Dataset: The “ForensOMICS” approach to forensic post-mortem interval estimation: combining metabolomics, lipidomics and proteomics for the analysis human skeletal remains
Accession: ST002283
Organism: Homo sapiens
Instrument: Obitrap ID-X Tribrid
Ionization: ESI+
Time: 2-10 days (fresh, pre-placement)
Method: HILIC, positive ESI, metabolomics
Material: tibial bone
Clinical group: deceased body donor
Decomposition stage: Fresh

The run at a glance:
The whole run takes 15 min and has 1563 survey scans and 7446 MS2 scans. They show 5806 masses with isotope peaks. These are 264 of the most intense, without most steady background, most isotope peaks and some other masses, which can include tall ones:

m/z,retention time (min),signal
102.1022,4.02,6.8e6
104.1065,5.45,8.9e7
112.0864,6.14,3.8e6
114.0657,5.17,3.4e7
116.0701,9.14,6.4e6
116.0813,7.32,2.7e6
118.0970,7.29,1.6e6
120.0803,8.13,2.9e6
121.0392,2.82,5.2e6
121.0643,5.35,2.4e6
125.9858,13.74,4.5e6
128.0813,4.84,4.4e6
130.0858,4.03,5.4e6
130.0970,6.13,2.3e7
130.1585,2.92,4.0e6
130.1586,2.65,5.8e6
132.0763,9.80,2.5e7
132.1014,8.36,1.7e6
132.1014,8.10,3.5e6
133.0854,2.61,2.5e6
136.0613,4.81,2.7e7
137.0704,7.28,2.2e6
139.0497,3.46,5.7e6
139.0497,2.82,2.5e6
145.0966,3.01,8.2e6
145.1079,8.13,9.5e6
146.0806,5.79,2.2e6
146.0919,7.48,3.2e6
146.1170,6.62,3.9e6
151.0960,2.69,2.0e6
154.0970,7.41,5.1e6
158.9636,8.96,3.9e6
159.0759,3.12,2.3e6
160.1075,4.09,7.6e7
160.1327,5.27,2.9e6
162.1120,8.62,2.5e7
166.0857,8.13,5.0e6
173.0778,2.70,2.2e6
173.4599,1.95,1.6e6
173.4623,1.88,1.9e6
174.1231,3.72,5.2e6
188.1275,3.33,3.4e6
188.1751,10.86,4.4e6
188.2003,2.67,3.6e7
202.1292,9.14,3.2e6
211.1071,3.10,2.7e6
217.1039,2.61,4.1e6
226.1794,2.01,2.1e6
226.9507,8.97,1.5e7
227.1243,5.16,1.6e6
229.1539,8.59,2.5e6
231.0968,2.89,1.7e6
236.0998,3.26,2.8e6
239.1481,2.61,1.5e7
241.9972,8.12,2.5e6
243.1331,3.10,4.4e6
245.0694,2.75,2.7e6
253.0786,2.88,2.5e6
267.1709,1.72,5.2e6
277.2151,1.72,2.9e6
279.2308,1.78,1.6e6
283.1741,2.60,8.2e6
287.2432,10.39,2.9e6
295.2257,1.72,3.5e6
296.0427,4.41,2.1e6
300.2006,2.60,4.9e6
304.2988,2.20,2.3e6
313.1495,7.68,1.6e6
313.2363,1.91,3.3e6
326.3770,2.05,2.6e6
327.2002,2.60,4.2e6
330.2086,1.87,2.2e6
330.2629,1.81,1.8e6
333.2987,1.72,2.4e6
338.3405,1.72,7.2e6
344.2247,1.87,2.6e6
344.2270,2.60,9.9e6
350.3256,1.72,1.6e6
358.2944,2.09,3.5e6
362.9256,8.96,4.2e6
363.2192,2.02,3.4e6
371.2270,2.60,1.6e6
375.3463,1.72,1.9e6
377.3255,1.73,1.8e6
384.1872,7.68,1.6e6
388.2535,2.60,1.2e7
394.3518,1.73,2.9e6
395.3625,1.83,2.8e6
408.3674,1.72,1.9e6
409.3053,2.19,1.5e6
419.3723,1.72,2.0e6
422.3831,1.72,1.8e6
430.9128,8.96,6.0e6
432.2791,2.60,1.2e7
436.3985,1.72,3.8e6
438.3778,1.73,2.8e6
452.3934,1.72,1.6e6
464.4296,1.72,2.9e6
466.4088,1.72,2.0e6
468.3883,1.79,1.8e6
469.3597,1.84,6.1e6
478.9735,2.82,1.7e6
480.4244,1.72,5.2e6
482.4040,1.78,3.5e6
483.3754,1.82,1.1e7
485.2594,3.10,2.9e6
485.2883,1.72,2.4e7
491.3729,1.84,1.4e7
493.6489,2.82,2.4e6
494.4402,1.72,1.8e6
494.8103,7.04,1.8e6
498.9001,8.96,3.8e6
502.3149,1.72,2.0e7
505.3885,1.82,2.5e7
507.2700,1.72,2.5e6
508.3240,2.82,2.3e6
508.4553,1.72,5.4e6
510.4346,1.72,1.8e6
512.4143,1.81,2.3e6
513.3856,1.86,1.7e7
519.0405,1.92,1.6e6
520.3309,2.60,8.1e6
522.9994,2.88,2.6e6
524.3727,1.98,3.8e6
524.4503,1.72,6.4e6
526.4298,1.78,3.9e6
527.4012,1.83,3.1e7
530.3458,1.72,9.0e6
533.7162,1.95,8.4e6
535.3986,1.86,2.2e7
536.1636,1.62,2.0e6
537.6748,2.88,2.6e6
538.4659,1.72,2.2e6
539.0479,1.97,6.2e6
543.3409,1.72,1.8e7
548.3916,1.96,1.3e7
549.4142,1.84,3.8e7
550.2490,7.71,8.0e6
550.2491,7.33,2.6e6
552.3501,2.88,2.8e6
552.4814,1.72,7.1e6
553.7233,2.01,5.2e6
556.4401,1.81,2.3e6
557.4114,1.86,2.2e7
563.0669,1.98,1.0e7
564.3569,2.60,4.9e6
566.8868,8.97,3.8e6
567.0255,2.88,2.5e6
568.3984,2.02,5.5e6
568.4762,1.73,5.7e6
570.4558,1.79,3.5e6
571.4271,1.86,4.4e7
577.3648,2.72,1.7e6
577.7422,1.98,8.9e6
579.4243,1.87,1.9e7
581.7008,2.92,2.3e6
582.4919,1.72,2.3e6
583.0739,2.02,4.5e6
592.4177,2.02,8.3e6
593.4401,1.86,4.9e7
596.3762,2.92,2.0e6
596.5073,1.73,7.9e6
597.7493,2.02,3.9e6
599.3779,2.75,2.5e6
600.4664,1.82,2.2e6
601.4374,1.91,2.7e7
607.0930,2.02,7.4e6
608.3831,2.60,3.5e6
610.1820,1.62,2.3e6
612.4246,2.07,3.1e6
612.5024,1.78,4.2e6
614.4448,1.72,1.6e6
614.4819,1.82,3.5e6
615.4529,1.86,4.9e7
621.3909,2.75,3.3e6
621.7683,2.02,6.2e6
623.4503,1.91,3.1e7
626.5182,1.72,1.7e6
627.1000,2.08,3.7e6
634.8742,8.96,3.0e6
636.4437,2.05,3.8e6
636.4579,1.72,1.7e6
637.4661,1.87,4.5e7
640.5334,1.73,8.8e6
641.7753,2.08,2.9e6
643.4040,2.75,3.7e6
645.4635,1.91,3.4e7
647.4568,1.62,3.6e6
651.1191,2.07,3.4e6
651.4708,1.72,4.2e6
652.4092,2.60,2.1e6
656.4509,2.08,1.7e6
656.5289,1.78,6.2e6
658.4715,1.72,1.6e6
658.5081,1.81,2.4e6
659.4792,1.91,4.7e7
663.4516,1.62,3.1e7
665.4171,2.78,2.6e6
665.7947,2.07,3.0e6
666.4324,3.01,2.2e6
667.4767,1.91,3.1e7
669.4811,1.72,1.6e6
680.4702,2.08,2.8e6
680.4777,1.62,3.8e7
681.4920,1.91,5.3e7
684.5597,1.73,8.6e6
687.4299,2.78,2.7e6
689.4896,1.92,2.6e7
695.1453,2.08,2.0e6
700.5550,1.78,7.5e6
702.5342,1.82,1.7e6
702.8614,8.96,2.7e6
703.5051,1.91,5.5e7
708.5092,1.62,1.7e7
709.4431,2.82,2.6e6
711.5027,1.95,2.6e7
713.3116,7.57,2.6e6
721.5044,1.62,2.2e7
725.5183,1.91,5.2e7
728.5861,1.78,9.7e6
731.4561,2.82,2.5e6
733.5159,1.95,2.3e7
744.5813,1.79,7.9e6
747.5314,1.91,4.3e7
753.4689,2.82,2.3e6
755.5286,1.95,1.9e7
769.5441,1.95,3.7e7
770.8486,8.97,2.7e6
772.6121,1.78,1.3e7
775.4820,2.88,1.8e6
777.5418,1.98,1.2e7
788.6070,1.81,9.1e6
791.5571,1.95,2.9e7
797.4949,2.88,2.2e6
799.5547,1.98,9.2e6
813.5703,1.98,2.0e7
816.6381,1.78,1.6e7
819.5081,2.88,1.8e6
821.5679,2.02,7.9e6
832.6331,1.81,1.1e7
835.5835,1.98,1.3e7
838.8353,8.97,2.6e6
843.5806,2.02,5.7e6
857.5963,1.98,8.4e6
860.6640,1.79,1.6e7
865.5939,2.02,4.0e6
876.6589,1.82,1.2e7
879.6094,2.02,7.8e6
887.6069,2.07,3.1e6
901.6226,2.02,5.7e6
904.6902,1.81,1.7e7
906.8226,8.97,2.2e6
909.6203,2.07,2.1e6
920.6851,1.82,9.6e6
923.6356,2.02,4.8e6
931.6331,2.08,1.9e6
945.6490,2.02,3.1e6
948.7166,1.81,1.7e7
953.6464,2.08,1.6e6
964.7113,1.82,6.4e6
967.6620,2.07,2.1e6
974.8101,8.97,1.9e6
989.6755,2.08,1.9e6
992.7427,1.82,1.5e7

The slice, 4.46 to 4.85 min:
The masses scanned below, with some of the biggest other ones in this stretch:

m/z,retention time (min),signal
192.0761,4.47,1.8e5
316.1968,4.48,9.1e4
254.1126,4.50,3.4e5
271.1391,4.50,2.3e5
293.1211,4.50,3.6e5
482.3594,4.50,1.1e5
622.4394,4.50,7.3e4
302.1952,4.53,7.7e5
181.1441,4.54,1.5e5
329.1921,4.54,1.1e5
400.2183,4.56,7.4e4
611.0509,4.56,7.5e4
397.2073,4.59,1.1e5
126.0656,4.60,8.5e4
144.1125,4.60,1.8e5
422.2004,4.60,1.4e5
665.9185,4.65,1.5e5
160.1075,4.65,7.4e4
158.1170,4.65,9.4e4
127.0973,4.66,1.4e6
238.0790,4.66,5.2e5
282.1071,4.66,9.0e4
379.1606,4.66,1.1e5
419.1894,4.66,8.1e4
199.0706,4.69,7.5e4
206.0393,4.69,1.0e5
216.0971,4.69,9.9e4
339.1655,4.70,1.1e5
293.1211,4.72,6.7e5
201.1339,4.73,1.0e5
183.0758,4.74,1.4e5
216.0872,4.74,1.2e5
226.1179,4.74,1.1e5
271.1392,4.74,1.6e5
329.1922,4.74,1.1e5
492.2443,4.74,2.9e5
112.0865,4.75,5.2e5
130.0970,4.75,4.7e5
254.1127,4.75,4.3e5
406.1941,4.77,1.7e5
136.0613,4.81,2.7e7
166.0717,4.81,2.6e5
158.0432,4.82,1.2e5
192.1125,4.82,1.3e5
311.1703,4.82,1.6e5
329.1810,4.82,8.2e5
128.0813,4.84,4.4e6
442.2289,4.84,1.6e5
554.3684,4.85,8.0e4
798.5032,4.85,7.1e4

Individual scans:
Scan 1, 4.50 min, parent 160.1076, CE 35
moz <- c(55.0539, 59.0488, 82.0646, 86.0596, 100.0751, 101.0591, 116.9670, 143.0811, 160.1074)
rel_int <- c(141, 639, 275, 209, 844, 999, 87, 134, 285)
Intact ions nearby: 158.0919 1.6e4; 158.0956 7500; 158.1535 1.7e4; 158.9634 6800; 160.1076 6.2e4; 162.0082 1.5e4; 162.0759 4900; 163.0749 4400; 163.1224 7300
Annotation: Likely formula C6H13N3O2 ([M+H]+, ion C6H14N3O2+). (p = 0.97).
Structure candidates for C6H13N3O2 [M+H]+, most likely first:
  0.34 delta-guanidinovaleric acid, N=C(N)NCCCCC(=O)O
  0.66 something else
Annotated peaks:
  m/z 55.0539 C4H7+
  m/z 59.0488 C3H7O+
  m/z 82.0646 C5H8N+ (loss of CH6N2O2)
  m/z 86.0596 C4H8NO+ (loss of C2H6N2O)
  m/z 100.0751 C5H10NO+ (loss of CH4N2O)
  m/z 101.0591 C5H9O2+ (loss of CH5N3)
  m/z 143.0811 C6H11N2O2+ (loss of NH3)
  m/z 160.1074 precursor

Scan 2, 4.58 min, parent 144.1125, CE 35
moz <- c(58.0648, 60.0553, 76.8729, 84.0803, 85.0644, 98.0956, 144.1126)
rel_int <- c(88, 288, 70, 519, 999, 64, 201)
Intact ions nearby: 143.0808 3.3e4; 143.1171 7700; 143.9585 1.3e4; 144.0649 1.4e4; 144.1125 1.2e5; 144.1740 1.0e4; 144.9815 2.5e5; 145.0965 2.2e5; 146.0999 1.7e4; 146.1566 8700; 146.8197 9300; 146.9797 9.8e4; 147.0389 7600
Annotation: Likely formula C6H13N3O ([M+H]+, ion C6H14N3O+). (p = 0.99).
Structure candidates for C6H13N3O [M+H]+, most likely first:
  0.28 2-(4-oxopentyl)guanidine, CC(=O)CCCN=C(N)N
  0.72 something else
Annotated peaks:
  m/z 58.0648 C3H8N+ (loss of C3H6N2O)
  m/z 84.0803 C5H10N+ (loss of CH4N2O)
  m/z 85.0644 C5H9O+ (loss of CH5N3)
  m/z 144.1126 precursor

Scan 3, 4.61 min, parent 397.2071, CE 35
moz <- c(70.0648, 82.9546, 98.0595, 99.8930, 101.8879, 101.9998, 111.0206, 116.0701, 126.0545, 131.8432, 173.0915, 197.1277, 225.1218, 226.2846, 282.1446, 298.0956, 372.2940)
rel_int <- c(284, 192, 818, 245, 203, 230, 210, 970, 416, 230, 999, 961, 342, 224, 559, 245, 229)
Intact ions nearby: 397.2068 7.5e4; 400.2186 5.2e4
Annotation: Likely formula C18H28N4O6 ([M+H]+, ion C18H29N4O6+). (p = 0.92). Likely class: Polypeptides.
Structure candidates for C18H28N4O6 [M+H]+, most likely first:
  0.20 CC(C)C(NC(=O)C1CCCN1C=O)C(=O)NCC(=O)N1CCCC1C(=O)O (in silico)
  0.80 something else
Annotated peaks:
  m/z 70.0648 C4H8N+
  m/z 98.0595 C5H8NO+
  m/z 116.0701 C5H10NO2+
  m/z 126.0545 C6H8NO2+
  m/z 173.0915 C7H13N2O3+
  m/z 197.1277 C10H17N2O2+
  m/z 225.1218 C11H17N2O3+
  m/z 282.1446 C15H22O5+•

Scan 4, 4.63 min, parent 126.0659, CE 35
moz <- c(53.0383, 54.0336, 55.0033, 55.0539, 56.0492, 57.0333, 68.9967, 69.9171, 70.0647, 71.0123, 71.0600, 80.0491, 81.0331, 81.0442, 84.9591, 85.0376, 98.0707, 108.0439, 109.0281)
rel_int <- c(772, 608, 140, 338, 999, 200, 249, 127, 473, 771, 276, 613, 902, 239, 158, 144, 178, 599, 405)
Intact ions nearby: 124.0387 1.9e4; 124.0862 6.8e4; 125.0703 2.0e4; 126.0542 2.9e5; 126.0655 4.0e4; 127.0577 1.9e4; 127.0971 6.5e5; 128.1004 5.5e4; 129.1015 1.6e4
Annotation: Likely formula C5H7N3O ([M+H]+, ion C5H8N3O+). The spectrum may be mixed.

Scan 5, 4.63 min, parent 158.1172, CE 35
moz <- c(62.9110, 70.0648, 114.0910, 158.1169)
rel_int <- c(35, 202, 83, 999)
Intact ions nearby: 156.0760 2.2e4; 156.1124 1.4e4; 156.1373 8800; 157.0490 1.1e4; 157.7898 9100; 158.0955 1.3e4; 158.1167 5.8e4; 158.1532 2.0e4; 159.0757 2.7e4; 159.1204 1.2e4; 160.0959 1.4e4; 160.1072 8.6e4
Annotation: The ion is C8H16NO2+. (p = 0.98).
Annotated peaks:
  m/z 70.0648 C4H8N+ (loss of C4H8O2)
  m/z 114.0910 C6H12NO+ (loss of C2H4O)
  m/z 158.1169 precursor

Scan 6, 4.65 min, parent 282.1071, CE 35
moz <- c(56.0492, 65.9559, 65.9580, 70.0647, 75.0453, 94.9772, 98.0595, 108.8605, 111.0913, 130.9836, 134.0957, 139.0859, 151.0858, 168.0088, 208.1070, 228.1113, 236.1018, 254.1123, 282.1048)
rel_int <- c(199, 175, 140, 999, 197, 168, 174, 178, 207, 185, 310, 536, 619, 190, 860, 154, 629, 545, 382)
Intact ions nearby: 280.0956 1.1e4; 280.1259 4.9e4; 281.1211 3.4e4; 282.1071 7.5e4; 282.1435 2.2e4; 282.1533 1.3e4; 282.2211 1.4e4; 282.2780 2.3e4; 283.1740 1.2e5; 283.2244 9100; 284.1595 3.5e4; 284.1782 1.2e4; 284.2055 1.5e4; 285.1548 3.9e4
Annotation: Likely formula C12H15N3O5 ([M+H]+, ion C12H16N3O5+). (p = 0.71). Likely class: Carboxylic acids and derivatives.
Annotated peaks:
  m/z 56.0492 C3H6N+
  m/z 70.0647 C4H8N+
  m/z 98.0595 C5H8NO+
  m/z 111.0913 C6H11N2+
  m/z 130.9836 C3HNO5+•
  m/z 134.0957 C9H12N+
  m/z 139.0859 C7H11N2O+
  m/z 151.0858 C8H11N2O+
  m/z 208.1070 C10H14N3O2+ (loss of C2H2O3)
  m/z 236.1018 C11H14N3O3+ (loss of CH2O2)
  m/z 254.1123 C11H16N3O4+ (loss of CO)
  m/z 282.1048 precursor

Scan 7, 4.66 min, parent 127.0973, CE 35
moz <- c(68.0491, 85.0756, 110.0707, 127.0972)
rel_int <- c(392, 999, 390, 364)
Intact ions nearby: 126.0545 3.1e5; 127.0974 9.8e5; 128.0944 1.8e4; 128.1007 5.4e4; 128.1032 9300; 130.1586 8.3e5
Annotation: The ion is C5H11N4+. (p = 1.00). Likely class: Organonitrogen compounds.
Annotated peaks:
  m/z 68.0491 C4H6N+ (loss of CH5N3)
  m/z 85.0756 C4H9N2+ (loss of CH2N2)
  m/z 110.0707 C5H8N3+ (loss of NH3)
  m/z 127.0972 precursor

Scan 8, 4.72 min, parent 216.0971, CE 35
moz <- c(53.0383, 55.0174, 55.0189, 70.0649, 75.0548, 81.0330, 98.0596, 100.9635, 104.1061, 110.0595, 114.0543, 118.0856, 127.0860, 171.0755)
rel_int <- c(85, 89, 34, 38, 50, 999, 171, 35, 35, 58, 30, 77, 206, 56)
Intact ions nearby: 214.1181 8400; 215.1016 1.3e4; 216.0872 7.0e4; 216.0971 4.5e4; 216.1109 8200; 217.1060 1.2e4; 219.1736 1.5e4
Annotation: Likely formula C8H13N3O4 ([M+H]+, ion C8H14N3O4+). (p = 0.79) Likely class: Carboxylic acids and derivatives. The spectrum may be mixed.
Annotated peaks:
  m/z 53.0383 C4H5+
  m/z 55.0174 C3H3O+
  m/z 75.0548 C2H7N2O+
  m/z 81.0330 C5H5O+
  m/z 98.0596 C5H8NO+
  m/z 110.0595 C6H8NO+
  m/z 118.0856 C5H12NO2+ (loss of C3H2N2O2)
  m/z 127.0860 C6H11N2O+ (loss of C2H3NO3)
  m/z 171.0755 C7H11N2O3+ (loss of CH3NO)

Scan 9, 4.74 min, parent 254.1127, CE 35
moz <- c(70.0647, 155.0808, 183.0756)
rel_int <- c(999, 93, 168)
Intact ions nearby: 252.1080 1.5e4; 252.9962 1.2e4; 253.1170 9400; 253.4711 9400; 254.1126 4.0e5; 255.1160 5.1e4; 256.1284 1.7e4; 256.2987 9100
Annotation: The ion is C11H16N3O4+. (p = 0.99). Likely class: Carboxylic acids and derivatives.
Annotated peaks:
  m/z 70.0647 C4H8N+
  m/z 155.0808 C7H11N2O2+ (loss of C4H5NO2)
  m/z 183.0756 C8H11N2O3+ (loss of C3H5NO)

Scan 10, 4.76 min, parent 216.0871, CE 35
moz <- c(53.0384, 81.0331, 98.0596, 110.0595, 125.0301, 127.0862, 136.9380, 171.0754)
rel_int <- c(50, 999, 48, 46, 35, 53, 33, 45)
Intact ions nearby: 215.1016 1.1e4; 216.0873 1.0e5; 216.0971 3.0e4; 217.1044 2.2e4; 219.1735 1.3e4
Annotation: [M+H]+ of C10H9N5O; a weak lead is kinetin, c1coc(CNc2[nH]cnc3ncnc2-3)c1 or something close to it. (p = 0.63). Likely class: Imidazopyrimidines.
Structure candidates for C10H9N5O [M+H]+, most likely first:
  0.28 kinetin, c1coc(CNc2[nH]cnc3ncnc2-3)c1
  0.06 3-(furan-2-ylmethyl)-7H-purin-6-imine, N=c1ncn(Cc2ccco2)c2nc[nH]c12
  0.06 N-(furan-2-ylmethyl)-1H-pyrazolo[5,4-d]pyrimidin-4-amine, c1coc(CN=c2ncnc3[nH][nH]cc2-3)c1
  0.03 9-(furan-2-ylmethyl)purin-6-amine, Nc1ncnc2c1ncn2Cc1ccco1
  0.57 something else
Annotated peaks:
  m/z 53.0384 C4H5+
  m/z 81.0331 C5H5O+
  m/z 110.0595 C6H8NO+

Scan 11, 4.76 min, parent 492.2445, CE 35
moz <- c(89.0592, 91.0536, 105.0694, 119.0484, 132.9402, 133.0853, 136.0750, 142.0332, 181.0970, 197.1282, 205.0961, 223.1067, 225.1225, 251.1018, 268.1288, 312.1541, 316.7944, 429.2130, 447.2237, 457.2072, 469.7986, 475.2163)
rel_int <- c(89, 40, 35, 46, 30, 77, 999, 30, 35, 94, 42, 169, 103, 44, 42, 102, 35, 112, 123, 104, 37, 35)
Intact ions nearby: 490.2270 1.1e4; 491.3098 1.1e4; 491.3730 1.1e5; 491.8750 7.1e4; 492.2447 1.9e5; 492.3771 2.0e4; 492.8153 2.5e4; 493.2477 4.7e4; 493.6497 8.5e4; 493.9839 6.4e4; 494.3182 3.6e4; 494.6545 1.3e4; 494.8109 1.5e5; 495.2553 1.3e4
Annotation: Likely formula C23H33N5O7 ([M+H]+, ion C23H34N5O7+). (p = 0.87). Likely class: Polypeptides.
Structure candidates for C23H33N5O7 [M+H]+, most likely first:
  0.14 CC(C)CC(NC(=O)C1CCC(=O)N1)C(=O)NC(CO)C(=O)NC(Cc1ccc(O)cc1)C(N)=O (in silico)
  0.86 something else
Annotated peaks:
  m/z 89.0592 C4H9O2+
  m/z 91.0536 C7H7+
  m/z 119.0484 C8H7O+
  m/z 133.0853 C6H13O3+
  m/z 136.0750 C8H10NO+
  m/z 197.1282 C10H17N2O2+
  m/z 205.0961 C11H13N2O2+
  m/z 223.1067 C11H15N2O3+
  m/z 225.1225 C11H17N2O3+
  m/z 251.1018 C12H15N2O4+
  m/z 312.1541 C14H22N3O5+
  m/z 457.2072 C23H29N4O6+ (loss of H2O + NH3)

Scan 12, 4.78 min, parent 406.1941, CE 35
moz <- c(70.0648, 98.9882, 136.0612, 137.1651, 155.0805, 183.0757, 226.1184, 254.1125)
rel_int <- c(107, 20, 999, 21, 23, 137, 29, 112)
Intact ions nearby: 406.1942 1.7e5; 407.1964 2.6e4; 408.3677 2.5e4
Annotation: Unknown.

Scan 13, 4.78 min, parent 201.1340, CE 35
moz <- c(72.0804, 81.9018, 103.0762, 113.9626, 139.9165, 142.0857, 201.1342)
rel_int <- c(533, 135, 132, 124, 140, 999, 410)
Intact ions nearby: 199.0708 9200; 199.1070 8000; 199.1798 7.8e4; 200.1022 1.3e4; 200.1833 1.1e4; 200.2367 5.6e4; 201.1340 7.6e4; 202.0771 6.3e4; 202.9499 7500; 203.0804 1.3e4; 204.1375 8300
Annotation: Likely formula C8H16N4O2 ([M+H]+, ion C8H17N4O2+). A better scan would help confirm this. (p = 0.83).
Structure candidates for C8H16N4O2 [M+H]+, most likely first:
  0.17 CC(=O)C(=O)NCCCCNC(=N)N (in silico)
  0.83 something else
Annotated peaks:
  m/z 72.0804 C4H10N+
  m/z 142.0857 C7H12NO2+ (loss of CH5N3)
  m/z 201.1342 precursor

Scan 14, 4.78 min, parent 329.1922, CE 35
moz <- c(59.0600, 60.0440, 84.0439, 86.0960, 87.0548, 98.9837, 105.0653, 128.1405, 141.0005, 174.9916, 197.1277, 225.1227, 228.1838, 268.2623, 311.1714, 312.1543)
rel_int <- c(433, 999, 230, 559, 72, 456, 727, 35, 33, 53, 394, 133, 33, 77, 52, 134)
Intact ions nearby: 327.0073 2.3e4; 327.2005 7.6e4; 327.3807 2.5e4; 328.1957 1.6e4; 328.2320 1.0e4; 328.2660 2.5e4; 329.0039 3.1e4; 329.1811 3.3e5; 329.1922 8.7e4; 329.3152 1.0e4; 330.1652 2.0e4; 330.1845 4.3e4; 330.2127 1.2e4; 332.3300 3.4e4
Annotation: Not annotated. The spectrum may be mixed.

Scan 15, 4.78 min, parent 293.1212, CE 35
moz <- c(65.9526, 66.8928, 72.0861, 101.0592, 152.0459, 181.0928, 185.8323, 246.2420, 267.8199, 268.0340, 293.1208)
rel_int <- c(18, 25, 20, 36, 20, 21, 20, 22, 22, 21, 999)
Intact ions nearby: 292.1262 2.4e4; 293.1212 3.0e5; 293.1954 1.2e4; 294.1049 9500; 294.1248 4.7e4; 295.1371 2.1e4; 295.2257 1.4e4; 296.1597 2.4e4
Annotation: Best ion formula, uncertain: C11H18N4NaO4+. A better scan would help confirm this.

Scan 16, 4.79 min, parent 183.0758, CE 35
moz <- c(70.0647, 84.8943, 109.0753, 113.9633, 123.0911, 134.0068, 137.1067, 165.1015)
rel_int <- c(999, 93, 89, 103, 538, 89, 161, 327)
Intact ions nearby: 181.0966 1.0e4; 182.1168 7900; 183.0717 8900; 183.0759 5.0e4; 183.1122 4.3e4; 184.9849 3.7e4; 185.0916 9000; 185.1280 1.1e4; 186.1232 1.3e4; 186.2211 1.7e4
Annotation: Likely formula C8H10N2O3 ([M+H]+, ion C8H11N2O3+). (p = 0.83) The spectrum may be mixed.
Structure candidates for C8H10N2O3 [M+H]+, most likely first:
  0.25 2-[(2S)-pyrrolidin-2-yl]-1,3-oxazole-4-carboxylic acid, O=C(O)c1coc(C2CCCN2)n1
  0.75 something else
Annotated peaks:
  m/z 70.0647 C4H8N+
  m/z 109.0753 C6H9N2+ (loss of C2H2O3)

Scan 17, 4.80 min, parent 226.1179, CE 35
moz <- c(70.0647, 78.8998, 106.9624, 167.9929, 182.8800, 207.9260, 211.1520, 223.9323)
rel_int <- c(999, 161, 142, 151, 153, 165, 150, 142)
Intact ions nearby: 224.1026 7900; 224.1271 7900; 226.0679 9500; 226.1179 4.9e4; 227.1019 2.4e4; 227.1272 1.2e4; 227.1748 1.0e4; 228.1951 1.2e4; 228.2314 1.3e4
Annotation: Best ion formula, uncertain: C10H16N3O3+.

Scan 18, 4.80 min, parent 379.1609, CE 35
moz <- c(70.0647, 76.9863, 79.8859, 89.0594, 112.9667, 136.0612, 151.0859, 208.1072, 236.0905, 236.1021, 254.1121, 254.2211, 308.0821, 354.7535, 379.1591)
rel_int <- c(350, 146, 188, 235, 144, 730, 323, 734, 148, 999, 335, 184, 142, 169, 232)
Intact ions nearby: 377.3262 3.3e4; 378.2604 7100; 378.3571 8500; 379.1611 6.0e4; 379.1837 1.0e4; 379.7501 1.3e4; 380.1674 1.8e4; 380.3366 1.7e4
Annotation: Unknown.

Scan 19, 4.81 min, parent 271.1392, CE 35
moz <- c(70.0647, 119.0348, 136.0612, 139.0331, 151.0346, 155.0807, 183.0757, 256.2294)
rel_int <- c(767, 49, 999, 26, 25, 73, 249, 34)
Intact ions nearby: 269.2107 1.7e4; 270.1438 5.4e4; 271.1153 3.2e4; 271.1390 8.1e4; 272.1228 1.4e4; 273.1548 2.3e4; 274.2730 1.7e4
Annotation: Best ion formula, uncertain: C11H19N4O4+. (p = 0.54).
Annotated peaks:
  m/z 70.0647 C4H8N+
  m/z 119.0348 C5H3N4+
  m/z 155.0807 C7H11N2O2+
  m/z 183.0757 C8H11N2O3+ (loss of C3H8N2O)

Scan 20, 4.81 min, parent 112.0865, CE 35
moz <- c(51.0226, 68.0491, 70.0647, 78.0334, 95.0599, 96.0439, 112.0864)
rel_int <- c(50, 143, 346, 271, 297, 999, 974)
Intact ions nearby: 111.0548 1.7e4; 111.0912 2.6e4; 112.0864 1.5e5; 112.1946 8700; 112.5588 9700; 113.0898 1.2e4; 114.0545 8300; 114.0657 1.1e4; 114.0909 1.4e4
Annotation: Likely formula C5H9N3 ([M+H]+, ion C5H10N3+).

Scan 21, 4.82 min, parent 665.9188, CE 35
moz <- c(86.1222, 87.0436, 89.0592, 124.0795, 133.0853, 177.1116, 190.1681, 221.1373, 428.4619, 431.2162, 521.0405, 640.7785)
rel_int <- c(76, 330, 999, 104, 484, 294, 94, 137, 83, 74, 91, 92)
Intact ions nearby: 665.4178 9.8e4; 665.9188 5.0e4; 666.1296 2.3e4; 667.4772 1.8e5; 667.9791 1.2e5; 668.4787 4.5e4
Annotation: Unassigned. The spectrum may be mixed.

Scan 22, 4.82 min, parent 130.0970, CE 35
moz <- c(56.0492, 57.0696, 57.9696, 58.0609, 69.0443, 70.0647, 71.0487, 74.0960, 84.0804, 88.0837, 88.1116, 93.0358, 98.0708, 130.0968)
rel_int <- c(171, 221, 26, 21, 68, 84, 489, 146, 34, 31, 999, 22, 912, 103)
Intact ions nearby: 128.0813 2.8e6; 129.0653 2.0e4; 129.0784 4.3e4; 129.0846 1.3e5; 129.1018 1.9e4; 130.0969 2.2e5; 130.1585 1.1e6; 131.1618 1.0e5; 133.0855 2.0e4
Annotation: Likely formula C5H11N3O ([M+H]+, ion C5H12N3O+). (p = 0.88) The spectrum may be mixed.
Structure candidates for C5H11N3O [M+H]+, most likely first:
  0.13 5-(methoxymethyl)-4,5-dihydro-1H-imidazol-2-amine, COCC1CN=C(N)N1
  0.07 1-azido-4-methoxybutane, COCCCCN=[N+]=[N-]
  0.80 something else
Annotated peaks:
  m/z 56.0492 C3H6N+ (loss of C2H6N2O)
  m/z 57.0696 C4H9+ (loss of CH3N3O)
  m/z 69.0443 C3H5N2+ (loss of C2H7NO)
  m/z 70.0647 C4H8N+ (loss of CH4N2O)
  m/z 71.0487 C4H7O+ (loss of CH5N3)
  m/z 74.0960 C4H12N+ (loss of CN2O)
  m/z 98.0708 C4H8N3+ (loss of CH4O)
  m/z 130.0968 precursor

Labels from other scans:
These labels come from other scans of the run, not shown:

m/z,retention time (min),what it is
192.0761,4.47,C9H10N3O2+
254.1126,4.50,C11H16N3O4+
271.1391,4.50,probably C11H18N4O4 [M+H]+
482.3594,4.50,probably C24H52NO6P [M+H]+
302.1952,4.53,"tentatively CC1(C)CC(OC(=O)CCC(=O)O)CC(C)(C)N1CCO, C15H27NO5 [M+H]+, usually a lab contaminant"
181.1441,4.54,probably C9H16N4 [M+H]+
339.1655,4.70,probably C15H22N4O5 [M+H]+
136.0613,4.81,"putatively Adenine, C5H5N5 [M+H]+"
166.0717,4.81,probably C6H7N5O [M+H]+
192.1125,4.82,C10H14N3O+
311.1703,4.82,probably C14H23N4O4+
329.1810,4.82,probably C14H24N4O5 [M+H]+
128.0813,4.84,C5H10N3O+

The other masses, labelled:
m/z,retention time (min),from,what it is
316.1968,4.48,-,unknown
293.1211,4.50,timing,probably [M+Na]+ of the molecule that gives 271.1391 (C11H18N4O4)
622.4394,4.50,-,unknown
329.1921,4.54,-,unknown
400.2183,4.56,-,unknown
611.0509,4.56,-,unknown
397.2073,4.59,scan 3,probably C18H28N4O6 [M+H]+
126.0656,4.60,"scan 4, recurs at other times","probably C5H7N3O [M+H]+ (the spectrum may be mixed) (perhaps background, or a peak's tail)"
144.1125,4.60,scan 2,probably C6H13N3O [M+H]+
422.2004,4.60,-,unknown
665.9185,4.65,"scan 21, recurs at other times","unknown (perhaps background, or a peak's tail)"
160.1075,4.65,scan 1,probably C6H13N3O2 [M+H]+
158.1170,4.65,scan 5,C8H16NO2+
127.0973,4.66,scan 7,C5H11N4+
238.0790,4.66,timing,probably [M+Na]+ of the molecule that gives 216.0971 (C8H13N3O4)
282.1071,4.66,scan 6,probably C12H15N3O5 [M+H]+
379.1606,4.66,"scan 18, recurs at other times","unknown (perhaps background, or a peak's tail)"
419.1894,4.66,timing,probably [M+Na]+ of the molecule that gives 397.2073 (C18H28N4O6)
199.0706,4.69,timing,probably [M+H-NH3]+ of the molecule that gives 216.0971 (C8H13N3O4)
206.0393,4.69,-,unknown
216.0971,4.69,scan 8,probably C8H13N3O4 [M+H]+ (the spectrum may be mixed)
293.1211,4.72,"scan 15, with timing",probably [M+Na]+ of the molecule that gives 271.1392 (tentatively C11H18N4O4)
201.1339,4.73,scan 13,probably C8H16N4O2 [M+H]+
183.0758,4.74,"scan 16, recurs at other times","probably C8H10N2O3 [M+H]+ (the spectrum may be mixed) (perhaps background, or a peak's tail)"
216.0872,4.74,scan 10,"tentatively kinetin or an isomer, C10H9N5O [M+H]+"
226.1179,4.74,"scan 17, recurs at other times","tentatively C10H16N3O3+ (perhaps background, or a peak's tail)"
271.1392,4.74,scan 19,"tentatively C11H19N4O4+, which with 293.1211 and 254.1127 fits [M+H]+ of C11H18N4O4"
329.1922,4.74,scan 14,unknown
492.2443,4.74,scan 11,probably C23H33N5O7 [M+H]+
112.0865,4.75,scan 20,probably C5H9N3 [M+H]+
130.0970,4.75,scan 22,probably C5H11N3O [M+H]+ (the spectrum may be mixed)
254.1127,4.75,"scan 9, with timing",probably [M+H-NH3]+ of the molecule that gives 271.1392 (tentatively C11H18N4O4)
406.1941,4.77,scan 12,unknown
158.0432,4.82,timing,probably [M+Na]+ of the molecule that gives 136.0613 (putatively Adenine)
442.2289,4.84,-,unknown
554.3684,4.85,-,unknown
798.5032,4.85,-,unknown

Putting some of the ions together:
- At 4.50 min, 2 masses probably come from one molecule, C11H18N4O4: 271.1391 [M+H]+ and 293.1211 [M+Na]+.
- At 4.59 min, 2 masses probably come from one molecule, C18H28N4O6: 397.2073 [M+H]+ and 419.1894 [M+Na]+.
- At 4.69 min, 3 masses probably come from one molecule, C8H13N3O4: 216.0971 [M+H]+, 238.0790 [M+Na]+ and 199.0706 [M+H-NH3]+.
- At 4.74 min, 3 masses probably come from one molecule, C11H18N4O4: 271.1392 [M+H]+, 293.1211 [M+Na]+ and 254.1127 [M+H-NH3]+.
- At 4.81 min, 2 masses probably come from one molecule, putatively Adenine (C5H5N5): 136.0613 [M+H]+ and 158.0432 [M+Na]+.